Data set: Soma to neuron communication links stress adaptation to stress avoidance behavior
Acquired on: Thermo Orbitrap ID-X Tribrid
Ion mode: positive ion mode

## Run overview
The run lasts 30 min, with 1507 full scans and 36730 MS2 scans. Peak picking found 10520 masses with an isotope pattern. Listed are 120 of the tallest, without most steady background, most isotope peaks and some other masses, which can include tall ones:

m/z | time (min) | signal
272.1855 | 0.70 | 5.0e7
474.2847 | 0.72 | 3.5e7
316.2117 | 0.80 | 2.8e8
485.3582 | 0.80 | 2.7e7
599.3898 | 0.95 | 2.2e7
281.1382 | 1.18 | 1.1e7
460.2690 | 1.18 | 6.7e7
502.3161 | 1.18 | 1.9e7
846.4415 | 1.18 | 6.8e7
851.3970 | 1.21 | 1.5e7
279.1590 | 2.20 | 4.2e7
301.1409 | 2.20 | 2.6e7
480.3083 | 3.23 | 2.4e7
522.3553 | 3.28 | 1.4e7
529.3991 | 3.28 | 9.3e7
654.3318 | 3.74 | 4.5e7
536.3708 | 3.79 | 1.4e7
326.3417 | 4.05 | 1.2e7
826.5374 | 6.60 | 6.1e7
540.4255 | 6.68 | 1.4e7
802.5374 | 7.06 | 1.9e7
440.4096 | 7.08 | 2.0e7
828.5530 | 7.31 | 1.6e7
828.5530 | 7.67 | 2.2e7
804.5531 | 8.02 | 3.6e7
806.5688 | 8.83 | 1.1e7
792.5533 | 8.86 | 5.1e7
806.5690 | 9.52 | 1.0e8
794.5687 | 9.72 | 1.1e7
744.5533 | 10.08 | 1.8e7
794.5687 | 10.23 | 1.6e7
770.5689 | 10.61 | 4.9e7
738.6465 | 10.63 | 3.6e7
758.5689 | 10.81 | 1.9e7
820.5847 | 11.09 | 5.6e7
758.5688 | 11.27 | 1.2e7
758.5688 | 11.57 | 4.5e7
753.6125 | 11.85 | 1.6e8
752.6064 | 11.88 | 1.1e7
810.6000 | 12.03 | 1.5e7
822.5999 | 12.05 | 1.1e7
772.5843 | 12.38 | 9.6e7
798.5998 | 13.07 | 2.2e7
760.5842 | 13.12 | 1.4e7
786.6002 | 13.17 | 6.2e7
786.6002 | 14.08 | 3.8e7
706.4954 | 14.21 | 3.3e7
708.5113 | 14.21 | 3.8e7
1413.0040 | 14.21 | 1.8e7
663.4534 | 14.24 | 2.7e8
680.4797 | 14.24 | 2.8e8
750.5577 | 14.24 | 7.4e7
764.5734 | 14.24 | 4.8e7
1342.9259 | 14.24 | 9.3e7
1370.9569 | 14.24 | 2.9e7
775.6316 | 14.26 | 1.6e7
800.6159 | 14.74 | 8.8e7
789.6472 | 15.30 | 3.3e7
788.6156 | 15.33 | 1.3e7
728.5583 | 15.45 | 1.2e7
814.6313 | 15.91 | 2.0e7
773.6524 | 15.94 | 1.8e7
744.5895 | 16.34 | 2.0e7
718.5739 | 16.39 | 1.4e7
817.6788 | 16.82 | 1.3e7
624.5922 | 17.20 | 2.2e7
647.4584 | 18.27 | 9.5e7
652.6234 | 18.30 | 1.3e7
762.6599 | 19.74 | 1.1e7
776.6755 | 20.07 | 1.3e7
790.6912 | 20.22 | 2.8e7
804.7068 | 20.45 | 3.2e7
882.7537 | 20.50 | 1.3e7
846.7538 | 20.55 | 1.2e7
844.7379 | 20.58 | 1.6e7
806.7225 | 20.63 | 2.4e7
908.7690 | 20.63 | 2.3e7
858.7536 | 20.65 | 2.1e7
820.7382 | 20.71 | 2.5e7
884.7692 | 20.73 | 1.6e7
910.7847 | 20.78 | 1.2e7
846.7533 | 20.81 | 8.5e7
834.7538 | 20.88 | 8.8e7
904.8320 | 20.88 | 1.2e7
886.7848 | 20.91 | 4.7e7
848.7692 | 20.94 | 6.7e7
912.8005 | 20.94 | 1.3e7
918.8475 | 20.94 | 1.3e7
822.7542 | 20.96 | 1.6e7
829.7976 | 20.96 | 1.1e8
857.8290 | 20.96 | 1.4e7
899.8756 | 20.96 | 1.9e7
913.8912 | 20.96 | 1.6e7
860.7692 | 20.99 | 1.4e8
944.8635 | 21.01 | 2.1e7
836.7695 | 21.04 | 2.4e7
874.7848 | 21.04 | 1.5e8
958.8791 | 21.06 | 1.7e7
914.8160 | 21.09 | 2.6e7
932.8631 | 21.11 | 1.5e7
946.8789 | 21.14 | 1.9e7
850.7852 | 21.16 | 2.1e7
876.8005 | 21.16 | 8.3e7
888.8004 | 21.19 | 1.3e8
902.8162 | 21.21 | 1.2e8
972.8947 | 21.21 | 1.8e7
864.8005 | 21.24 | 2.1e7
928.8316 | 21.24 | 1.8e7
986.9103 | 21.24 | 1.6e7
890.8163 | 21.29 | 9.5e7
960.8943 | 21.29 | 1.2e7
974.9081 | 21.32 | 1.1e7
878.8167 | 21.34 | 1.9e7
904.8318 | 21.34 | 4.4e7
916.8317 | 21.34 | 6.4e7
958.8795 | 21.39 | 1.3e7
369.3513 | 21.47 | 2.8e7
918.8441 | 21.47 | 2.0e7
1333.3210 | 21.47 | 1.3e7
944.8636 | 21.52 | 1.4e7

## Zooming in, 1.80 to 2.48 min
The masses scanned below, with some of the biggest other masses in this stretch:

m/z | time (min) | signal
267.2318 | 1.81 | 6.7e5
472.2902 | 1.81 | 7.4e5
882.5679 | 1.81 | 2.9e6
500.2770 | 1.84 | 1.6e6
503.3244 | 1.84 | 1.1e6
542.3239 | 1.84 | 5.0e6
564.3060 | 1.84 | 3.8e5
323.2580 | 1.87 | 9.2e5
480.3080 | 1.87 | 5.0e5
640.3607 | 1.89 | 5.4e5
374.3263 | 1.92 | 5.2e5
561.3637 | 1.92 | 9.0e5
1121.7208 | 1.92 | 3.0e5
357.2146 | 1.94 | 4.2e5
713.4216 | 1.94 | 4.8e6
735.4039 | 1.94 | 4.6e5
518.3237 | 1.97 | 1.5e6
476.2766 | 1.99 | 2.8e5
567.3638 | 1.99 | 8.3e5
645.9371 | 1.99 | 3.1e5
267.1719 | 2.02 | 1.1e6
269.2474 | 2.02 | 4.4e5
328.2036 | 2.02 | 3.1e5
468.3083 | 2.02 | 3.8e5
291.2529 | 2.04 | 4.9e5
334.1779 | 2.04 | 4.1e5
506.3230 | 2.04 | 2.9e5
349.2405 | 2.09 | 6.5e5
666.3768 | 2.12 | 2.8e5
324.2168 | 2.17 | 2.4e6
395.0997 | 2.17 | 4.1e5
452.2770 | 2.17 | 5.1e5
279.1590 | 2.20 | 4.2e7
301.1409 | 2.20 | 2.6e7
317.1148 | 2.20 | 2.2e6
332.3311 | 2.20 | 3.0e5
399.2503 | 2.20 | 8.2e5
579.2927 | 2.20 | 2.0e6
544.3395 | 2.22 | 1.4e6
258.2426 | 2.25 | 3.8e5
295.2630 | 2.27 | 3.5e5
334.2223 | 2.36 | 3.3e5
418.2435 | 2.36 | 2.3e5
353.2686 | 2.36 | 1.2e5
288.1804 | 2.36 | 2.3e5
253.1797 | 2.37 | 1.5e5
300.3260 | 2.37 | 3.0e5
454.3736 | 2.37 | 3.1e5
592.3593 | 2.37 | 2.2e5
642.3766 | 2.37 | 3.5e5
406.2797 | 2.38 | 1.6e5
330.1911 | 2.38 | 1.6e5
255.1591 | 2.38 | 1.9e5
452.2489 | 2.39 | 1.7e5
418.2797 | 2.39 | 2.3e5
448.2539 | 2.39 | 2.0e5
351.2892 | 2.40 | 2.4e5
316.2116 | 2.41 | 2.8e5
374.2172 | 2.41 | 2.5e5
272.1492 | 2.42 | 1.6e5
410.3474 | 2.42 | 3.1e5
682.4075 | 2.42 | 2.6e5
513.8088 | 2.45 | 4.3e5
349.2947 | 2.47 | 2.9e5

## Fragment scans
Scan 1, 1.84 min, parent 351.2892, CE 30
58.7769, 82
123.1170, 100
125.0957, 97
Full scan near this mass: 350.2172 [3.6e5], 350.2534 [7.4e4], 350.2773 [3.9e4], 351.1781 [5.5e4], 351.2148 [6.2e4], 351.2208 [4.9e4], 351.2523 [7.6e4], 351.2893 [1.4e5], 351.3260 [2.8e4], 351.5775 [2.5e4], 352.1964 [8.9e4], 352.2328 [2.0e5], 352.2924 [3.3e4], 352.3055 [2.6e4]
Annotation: The ion is C22H39O3+. This scan alone may not settle the call. Estimated probability 0.92. The spectrum may be mixed.
Assigned peaks: m/z 123.1170 C9H15+ | m/z 125.0957 C8H13O+

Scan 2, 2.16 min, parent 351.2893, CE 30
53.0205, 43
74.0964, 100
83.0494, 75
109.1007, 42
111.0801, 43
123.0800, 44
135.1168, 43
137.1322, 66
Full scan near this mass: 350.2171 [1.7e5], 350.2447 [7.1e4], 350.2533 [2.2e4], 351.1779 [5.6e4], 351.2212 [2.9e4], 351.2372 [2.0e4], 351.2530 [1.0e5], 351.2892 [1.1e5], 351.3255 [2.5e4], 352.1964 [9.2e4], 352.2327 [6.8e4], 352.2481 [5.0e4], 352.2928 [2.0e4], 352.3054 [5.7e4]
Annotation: Tentative composition C22H39O3+. This scan alone may not settle the call. Estimated probability 0.76. The spectrum may be mixed.
Assigned peaks: m/z 83.0494 C5H7O+ | m/z 109.1007 C8H13+ | m/z 111.0801 C7H11O+ | m/z 123.0800 C8H11O+ | m/z 135.1168 C10H15+ | m/z 137.1322 C10H17+
Possible structures for C22H38O3 [M+H]+ (probability): O=C(CC1CCC(C2CCC(CO)CC2)CC1)OCC1CCCCC1: 0.11 | 4-hydroxy-6-heptadecylpyran-2-one, CCCCCCCCCCCCCCCCCc1cc(O)cc(=O)o1: 0.06 | CC1CCC(OCC2CCC(CCC3CCC(C)C(=O)O3)CC2)CC1: 0.06 | CC1CCC(OCC2CCC(CCC3CCC(C)OC3=O)CC2)CC1: 0.05 | none of these: 0.72

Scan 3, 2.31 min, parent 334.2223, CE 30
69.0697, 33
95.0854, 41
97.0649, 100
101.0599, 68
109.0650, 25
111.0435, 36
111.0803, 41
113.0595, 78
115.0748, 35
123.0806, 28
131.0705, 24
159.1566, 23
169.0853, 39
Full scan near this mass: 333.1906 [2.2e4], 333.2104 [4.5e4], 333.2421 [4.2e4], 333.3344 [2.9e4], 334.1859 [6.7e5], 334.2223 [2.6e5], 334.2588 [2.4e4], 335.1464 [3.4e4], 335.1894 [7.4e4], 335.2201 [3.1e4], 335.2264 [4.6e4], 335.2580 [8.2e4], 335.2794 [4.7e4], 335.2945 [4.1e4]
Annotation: C16H32NO6+; most likely C16H28O6 as [M+NH4]+. No structure assigned. Estimated probability 0.75. The spectrum may be mixed.
Assigned peaks: m/z 69.0697 C5H9+ | m/z 95.0854 C7H11+ | m/z 97.0649 C6H9O+ | m/z 101.0599 C5H9O2+ | m/z 109.0650 C7H9O+ | m/z 111.0435 C6H7O2+ | m/z 111.0803 C7H11O+ | m/z 113.0595 C6H9O2+ | m/z 115.0748 C6H11O2+ | m/z 123.0806 C8H11O+ | m/z 131.0705 C6H11O3+ | m/z 169.0853 C9H13O3+

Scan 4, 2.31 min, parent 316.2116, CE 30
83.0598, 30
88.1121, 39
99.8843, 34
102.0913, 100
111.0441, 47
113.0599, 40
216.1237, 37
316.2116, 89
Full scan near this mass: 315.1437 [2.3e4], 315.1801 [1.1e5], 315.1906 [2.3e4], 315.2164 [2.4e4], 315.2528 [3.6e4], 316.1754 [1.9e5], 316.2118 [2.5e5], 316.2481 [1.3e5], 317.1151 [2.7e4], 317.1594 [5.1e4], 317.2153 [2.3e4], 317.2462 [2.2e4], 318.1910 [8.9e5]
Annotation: Tentative composition C16H30NO5+. Estimated probability 0.62. The spectrum may be mixed.
Assigned peaks: m/z 88.1121 C5H14N+ | m/z 102.0913 C5H12NO+ | m/z 111.0441 C6H7O2+ | m/z 113.0599 C6H9O2+ | m/z 316.2116 C16H30NO5+ precursor

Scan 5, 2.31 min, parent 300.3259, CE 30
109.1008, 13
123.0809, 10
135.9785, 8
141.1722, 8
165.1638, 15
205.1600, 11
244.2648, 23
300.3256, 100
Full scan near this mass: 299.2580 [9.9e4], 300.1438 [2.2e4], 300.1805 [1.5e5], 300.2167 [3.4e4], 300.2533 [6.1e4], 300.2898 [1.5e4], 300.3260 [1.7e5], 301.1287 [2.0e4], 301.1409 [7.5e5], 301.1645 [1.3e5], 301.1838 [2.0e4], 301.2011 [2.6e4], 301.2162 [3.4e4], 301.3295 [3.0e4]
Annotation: Tentative composition C19H42NO+. This scan alone may not settle the call. The spectrum may be mixed.

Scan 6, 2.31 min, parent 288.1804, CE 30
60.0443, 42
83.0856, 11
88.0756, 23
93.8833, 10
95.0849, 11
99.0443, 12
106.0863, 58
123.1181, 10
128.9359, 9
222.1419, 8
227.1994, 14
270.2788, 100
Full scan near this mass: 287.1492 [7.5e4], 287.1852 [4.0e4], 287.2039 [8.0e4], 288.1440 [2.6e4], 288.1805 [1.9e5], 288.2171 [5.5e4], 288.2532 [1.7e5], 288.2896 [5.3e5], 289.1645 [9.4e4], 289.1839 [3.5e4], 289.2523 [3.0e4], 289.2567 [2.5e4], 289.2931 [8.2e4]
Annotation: Tentative composition C14H26NO5+. This scan alone may not settle the call. Estimated probability 0.74. The spectrum may be mixed.
Assigned peaks: m/z 60.0443 C2H6NO+ | m/z 83.0856 C6H11+ | m/z 88.0756 C4H10NO+ | m/z 95.0849 C7H11+ | m/z 99.0443 C5H7O2+ | m/z 106.0863 C4H12NO2+

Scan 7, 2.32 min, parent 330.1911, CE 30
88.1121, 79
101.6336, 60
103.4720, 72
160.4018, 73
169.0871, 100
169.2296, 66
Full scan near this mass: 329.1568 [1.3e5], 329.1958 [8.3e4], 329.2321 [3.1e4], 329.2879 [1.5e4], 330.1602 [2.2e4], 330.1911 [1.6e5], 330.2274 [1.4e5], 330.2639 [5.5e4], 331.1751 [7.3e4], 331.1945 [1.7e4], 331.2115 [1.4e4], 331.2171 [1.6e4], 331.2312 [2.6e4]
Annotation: Tentative composition C16H28NO6+. This scan alone may not settle the call. Some main peaks are unassigned, so the spectrum may be mixed. The spectrum may be mixed.

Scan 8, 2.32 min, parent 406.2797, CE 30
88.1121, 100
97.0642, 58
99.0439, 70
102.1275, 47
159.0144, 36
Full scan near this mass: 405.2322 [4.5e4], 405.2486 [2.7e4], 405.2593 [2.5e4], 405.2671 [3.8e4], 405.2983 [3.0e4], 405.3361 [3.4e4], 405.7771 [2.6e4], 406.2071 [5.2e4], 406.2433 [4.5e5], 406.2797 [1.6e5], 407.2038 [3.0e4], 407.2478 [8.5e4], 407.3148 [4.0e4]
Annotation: Tentative composition C20H40NO7+. This scan alone may not settle the call. Estimated probability 0.83. The spectrum may be mixed.
Assigned peaks: m/z 88.1121 C5H14N+ | m/z 97.0642 C6H9O+ | m/z 99.0439 C5H7O2+ | m/z 102.1275 C6H16N+

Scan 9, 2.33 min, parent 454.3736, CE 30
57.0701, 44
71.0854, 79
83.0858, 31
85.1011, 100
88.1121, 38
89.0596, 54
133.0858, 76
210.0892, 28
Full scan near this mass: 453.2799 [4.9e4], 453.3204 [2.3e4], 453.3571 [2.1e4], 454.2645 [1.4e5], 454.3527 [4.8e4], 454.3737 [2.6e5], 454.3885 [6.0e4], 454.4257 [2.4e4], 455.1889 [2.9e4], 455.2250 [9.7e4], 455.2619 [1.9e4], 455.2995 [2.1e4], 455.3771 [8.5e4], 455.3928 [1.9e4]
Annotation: The ion is C23H52NO7+. Estimated probability 0.99. Likely class: Organooxygen compounds.
Assigned peaks: m/z 57.0701 C4H9+ | m/z 71.0854 C5H11+ | m/z 83.0858 C6H11+ | m/z 85.1011 C6H13+ | m/z 89.0596 C4H9O2+ | m/z 133.0858 C6H13O3+

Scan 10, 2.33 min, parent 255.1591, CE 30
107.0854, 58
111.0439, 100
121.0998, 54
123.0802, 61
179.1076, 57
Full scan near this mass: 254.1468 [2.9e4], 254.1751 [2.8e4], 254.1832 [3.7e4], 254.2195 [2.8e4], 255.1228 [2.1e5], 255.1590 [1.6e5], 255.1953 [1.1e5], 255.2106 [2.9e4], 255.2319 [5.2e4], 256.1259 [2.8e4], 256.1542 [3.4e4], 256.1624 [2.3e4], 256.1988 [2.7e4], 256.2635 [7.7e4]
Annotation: Tentative composition C14H23O4+. Estimated probability 0.82. The spectrum may be mixed.
Assigned peaks: m/z 107.0854 C8H11+ | m/z 111.0439 C6H7O2+ | m/z 123.0802 C8H11O+

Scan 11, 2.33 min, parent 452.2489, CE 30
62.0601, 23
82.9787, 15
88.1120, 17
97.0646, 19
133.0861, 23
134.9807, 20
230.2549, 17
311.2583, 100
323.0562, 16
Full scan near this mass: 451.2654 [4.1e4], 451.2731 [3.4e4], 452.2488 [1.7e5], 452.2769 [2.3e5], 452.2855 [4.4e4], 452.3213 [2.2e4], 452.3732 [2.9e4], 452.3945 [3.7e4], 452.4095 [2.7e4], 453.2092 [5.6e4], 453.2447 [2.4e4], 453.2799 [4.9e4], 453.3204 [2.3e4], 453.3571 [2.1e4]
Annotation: Formula candidates: C20H38NO10+, score 0.84. If C20H38NO10+: assigned ions: 311.2583 C19H35O3+, 133.0861 C6H13O3+, 97.0646 C6H9O+. The spectrum may be mixed.

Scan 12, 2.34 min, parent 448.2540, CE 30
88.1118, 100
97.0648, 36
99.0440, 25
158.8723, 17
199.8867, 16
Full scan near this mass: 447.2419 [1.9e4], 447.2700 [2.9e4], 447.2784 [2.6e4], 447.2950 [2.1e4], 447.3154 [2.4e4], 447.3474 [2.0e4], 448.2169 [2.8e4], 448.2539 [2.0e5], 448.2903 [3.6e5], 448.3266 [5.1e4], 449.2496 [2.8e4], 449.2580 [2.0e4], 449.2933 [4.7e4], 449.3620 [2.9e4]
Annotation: Formula candidates: C21H38NO9+, score 0.78. If C21H38NO9+: assigned ions: 99.0440 C5H7O2+, 97.0648 C6H9O+. The spectrum may be mixed.

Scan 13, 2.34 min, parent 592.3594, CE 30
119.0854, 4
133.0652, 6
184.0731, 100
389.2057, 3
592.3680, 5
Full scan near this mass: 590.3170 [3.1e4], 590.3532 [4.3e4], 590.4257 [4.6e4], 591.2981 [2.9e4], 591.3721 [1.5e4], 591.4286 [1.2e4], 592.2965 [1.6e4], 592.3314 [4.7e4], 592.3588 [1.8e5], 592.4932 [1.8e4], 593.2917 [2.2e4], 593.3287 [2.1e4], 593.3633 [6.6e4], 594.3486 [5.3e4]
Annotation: A weak lead: PS 23:0, C29H56NO10P, [M+H-H2O]+. This scan alone may not settle the call. Estimated probability 0.66.
Assigned peaks: m/z 133.0652 C9H9O+ | m/z 184.0731 C5H15NO4P+

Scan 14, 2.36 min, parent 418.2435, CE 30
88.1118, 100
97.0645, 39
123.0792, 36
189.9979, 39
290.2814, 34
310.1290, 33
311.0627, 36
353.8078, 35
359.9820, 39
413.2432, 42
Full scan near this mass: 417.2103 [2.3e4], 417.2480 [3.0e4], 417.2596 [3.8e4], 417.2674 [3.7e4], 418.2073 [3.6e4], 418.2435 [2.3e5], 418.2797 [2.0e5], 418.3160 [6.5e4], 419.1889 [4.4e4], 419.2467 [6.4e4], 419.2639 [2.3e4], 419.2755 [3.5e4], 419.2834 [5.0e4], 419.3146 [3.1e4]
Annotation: Tentative composition C20H36NO8+. This scan alone may not settle the call. Some main peaks are unassigned, so the spectrum may be mixed. The spectrum may be mixed.

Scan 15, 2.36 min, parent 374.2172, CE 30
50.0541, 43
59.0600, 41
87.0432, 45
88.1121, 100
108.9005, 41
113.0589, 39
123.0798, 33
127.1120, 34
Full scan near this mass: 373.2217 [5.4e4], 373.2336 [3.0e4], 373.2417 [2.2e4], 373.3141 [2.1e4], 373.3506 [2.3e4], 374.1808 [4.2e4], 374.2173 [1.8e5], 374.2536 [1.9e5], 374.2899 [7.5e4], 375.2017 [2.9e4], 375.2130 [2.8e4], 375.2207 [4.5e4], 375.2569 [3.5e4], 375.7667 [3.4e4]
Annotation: Tentative composition C18H32NO7+. This scan alone may not settle the call. Estimated probability 0.74. The spectrum may be mixed.
Assigned peaks: m/z 87.0432 C4H7O2+ | m/z 88.1121 C5H14N+ | m/z 113.0589 C6H9O2+ | m/z 123.0798 C8H11O+ | m/z 127.1120 C8H15O+

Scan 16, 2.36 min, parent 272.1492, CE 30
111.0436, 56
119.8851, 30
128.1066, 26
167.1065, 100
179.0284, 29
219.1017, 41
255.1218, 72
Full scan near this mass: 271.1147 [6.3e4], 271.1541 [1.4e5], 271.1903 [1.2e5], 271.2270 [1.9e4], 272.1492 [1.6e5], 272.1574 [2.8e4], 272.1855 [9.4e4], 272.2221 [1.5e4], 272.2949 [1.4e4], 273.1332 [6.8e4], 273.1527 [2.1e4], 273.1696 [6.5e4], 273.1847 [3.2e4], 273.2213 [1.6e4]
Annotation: Tentative composition C13H22NO5+. Estimated probability 0.87. The spectrum may be mixed.
Assigned peaks: m/z 111.0436 C6H7O2+ | m/z 167.1065 C10H15O2+ | m/z 219.1017 C13H15O3+ (loss of 2 H2O + NH3) | m/z 255.1218 C13H19O5+ (loss of NH3)

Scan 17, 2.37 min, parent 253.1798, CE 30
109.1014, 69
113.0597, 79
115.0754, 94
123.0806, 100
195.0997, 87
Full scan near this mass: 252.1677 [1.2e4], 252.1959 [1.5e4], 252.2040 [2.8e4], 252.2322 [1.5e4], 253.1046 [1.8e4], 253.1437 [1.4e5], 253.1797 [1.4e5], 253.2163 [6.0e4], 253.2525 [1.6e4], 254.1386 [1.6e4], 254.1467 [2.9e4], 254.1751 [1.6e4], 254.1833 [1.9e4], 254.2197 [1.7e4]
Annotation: The ion is C15H25O3+. Estimated probability 0.97.
Assigned peaks: m/z 109.1014 C8H13+ | m/z 113.0597 C6H9O2+ | m/z 115.0754 C6H11O2+ | m/z 123.0806 C8H11O+

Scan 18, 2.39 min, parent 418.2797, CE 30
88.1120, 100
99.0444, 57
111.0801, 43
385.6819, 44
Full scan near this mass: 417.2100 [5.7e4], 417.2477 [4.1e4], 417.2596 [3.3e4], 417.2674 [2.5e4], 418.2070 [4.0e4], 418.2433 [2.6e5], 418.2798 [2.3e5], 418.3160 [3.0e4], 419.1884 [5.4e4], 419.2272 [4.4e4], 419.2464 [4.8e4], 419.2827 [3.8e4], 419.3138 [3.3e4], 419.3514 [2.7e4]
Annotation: The ion is C21H40NO7+. This scan alone may not settle the call. Estimated probability 0.90. The spectrum may be mixed.
Assigned peaks: m/z 88.1120 C5H14N+ | m/z 99.0444 C5H7O2+ | m/z 111.0801 C7H11O+

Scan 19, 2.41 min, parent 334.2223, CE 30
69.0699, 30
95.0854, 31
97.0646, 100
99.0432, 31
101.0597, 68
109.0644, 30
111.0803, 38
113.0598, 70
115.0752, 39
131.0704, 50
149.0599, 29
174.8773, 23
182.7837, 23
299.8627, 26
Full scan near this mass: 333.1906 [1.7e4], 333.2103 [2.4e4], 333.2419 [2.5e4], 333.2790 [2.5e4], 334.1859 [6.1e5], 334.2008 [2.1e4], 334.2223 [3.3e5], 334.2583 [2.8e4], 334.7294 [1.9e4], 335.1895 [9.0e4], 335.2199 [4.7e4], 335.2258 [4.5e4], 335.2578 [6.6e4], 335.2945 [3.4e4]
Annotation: C16H32NO6+; most likely C16H28O6 as [M+NH4]+. No structure assigned. Estimated probability 0.74. The spectrum may be mixed.
Assigned peaks: m/z 69.0699 C5H9+ | m/z 95.0854 C7H11+ | m/z 97.0646 C6H9O+ | m/z 99.0432 C5H7O2+ | m/z 101.0597 C5H9O2+ | m/z 109.0644 C7H9O+ | m/z 111.0803 C7H11O+ | m/z 113.0598 C6H9O2+ | m/z 115.0752 C6H11O2+ | m/z 131.0704 C6H11O3+ | m/z 149.0599 C9H9O2+

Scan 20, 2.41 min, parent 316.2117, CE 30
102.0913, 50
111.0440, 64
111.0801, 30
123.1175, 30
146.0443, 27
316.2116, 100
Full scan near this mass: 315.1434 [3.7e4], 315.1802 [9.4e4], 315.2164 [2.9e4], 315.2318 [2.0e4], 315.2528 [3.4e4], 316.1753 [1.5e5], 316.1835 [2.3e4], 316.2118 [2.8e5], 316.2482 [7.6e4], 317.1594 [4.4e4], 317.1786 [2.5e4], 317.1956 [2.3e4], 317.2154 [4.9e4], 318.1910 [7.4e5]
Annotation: The ion is C16H30NO5+. Estimated probability 0.96.
Assigned peaks: m/z 102.0913 C5H12NO+ | m/z 111.0440 C6H7O2+ | m/z 111.0801 C7H11O+ | m/z 123.1175 C9H15+ | m/z 146.0443 C5H8NO4+ | m/z 316.2116 C16H30NO5+ precursor

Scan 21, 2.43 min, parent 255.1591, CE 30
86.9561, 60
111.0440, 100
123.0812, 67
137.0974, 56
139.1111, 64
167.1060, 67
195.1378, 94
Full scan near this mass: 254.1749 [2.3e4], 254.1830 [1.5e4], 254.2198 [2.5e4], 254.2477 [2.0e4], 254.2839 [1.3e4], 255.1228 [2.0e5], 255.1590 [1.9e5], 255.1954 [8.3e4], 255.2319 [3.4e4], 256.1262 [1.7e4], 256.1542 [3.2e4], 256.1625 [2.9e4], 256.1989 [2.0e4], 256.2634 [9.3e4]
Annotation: Tentative composition C14H23O4+. Estimated probability 0.65. The spectrum may be mixed.
Assigned peaks: m/z 111.0440 C6H7O2+ | m/z 123.0812 C8H11O+ | m/z 139.1111 C9H15O+ | m/z 167.1060 C10H15O2+ (loss of C4H8O2) | m/z 195.1378 C12H19O2+ (loss of C2H4O2)

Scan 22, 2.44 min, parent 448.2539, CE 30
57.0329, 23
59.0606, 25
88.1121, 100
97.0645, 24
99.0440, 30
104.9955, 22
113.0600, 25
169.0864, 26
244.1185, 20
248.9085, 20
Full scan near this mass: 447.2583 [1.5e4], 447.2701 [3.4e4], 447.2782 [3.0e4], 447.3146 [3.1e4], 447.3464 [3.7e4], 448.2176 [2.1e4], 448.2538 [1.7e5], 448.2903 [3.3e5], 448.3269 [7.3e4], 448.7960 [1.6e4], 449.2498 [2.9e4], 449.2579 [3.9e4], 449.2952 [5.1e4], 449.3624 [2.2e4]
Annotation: By mass alone: 99.0440 C5H7O2+, 97.0645 C6H9O+, 88.1121 C5H14N+, 59.0606 C2H7N2+, 57.0329 C3H5O+. The spectrum may be mixed.

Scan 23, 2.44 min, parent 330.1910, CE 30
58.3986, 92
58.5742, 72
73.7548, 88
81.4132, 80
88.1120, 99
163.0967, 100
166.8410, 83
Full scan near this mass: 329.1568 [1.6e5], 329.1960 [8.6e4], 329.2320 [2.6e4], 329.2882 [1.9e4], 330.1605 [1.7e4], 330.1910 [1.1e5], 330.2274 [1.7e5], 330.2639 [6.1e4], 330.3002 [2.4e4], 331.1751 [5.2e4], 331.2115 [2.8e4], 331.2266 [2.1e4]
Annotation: Tentative composition C16H28NO6+. Some main peaks are unassigned, so the spectrum may be mixed. The spectrum may be mixed.

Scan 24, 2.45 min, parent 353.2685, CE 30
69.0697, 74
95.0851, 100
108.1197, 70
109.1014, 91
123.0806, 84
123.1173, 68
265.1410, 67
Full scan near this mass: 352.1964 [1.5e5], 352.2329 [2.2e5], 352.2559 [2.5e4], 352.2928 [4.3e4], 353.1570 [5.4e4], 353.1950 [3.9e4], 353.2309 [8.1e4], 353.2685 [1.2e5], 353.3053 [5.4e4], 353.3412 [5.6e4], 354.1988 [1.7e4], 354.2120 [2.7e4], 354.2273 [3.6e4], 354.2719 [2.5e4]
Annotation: Tentative composition C21H37O4+. Estimated probability 0.80. The spectrum may be mixed.
Assigned peaks: m/z 69.0697 C5H9+ | m/z 95.0851 C7H11+ | m/z 109.1014 C8H13+ | m/z 123.0806 C8H11O+ | m/z 123.1173 C9H15+

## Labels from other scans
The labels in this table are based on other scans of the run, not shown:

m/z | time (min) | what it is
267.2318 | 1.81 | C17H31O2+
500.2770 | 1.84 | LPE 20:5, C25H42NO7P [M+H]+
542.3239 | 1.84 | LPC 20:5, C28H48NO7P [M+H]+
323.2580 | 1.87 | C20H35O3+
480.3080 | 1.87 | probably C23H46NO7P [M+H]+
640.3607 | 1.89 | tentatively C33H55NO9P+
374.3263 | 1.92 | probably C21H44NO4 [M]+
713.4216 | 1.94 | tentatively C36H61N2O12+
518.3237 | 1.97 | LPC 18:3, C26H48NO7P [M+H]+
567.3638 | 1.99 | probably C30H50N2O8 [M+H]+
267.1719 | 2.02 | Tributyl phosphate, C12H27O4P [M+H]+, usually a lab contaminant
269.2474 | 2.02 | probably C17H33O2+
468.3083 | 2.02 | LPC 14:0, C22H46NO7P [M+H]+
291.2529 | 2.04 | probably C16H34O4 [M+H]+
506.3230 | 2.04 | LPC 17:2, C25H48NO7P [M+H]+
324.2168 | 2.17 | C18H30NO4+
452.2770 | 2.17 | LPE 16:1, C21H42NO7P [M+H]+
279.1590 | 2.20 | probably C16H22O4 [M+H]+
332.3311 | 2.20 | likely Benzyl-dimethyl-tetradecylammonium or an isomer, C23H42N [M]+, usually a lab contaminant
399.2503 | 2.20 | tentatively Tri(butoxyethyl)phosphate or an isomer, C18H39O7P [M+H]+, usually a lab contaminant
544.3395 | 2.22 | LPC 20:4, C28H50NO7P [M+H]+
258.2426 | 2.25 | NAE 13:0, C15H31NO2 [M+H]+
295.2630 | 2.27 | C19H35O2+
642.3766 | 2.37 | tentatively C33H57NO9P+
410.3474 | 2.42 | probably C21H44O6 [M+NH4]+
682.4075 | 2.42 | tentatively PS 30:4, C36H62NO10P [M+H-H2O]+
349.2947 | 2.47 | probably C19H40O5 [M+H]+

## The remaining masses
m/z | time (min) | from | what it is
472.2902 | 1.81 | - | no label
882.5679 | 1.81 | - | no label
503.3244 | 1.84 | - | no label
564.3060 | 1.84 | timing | probably [M+Na]+ of the molecule that gives 542.3239 (LPC 20:5)
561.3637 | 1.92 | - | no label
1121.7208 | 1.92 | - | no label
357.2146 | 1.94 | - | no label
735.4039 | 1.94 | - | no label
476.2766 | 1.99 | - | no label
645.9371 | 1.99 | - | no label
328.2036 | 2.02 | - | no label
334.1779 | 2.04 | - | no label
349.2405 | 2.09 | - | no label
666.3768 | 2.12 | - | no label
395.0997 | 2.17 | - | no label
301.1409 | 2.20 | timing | probably [M+Na]+ of the molecule that gives 279.1590 (C16H22O4)
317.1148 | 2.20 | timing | probably [M+K]+ of the molecule that gives 279.1590 (C16H22O4)
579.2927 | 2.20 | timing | probably [2M+Na]+ of the molecule that gives 279.1590 (C16H22O4)
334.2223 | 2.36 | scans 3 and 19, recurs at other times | probably C16H28O6 [M+NH4]+ (the spectrum may be mixed) (perhaps background, or a peak's tail)
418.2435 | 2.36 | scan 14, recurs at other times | tentatively C20H36NO8+ (the spectrum may be mixed) (perhaps background, or a peak's tail)
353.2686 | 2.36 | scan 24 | tentatively C21H37O4+ (the spectrum may be mixed)
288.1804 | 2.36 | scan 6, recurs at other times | tentatively C14H26NO5+ (the spectrum may be mixed) (perhaps background, or a peak's tail)
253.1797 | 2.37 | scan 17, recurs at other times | C15H25O3+ (perhaps background, or a peak's tail)
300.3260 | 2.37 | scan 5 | tentatively C19H42NO+ (the spectrum may be mixed)
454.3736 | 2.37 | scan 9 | C23H52NO7+
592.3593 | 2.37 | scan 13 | tentatively PS 23:0, C29H56NO10P [M+H-H2O]+
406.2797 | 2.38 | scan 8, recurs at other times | tentatively C20H40NO7+ (the spectrum may be mixed) (perhaps background, or a peak's tail)
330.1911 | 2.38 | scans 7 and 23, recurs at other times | tentatively C16H28NO6+ (the spectrum may be mixed) (perhaps background, or a peak's tail)
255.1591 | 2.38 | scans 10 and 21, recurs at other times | tentatively C14H23O4+ (the spectrum may be mixed) (perhaps background, or a peak's tail)
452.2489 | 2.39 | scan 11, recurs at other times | no label (perhaps background, or a peak's tail)
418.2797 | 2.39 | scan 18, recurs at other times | probably C21H40NO7+ (the spectrum may be mixed) (perhaps background, or a peak's tail)
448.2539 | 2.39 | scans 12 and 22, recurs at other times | no label (perhaps background, or a peak's tail)
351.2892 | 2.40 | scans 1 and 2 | probably C22H39O3+ (the spectrum may be mixed)
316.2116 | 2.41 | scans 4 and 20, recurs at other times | tentatively C16H30NO5+ (the spectrum may be mixed) (perhaps background, or a peak's tail)
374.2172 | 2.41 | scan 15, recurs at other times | tentatively C18H32NO7+ (the spectrum may be mixed) (perhaps background, or a peak's tail)
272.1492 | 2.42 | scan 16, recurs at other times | tentatively C13H22NO5+ (the spectrum may be mixed) (perhaps background, or a peak's tail)
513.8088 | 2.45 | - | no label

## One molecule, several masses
- At 1.84 min, 2 masses probably come from one molecule, LPC 20:5 (C28H48NO7P): 542.3239 [M+H]+ and 564.3060 [M+Na]+.
- At 2.20 min, 4 masses probably come from one molecule, C16H22O4: 279.1590 [M+H]+, 301.1409 [M+Na]+, 317.1148 [M+K]+ and 579.2927 [2M+Na]+.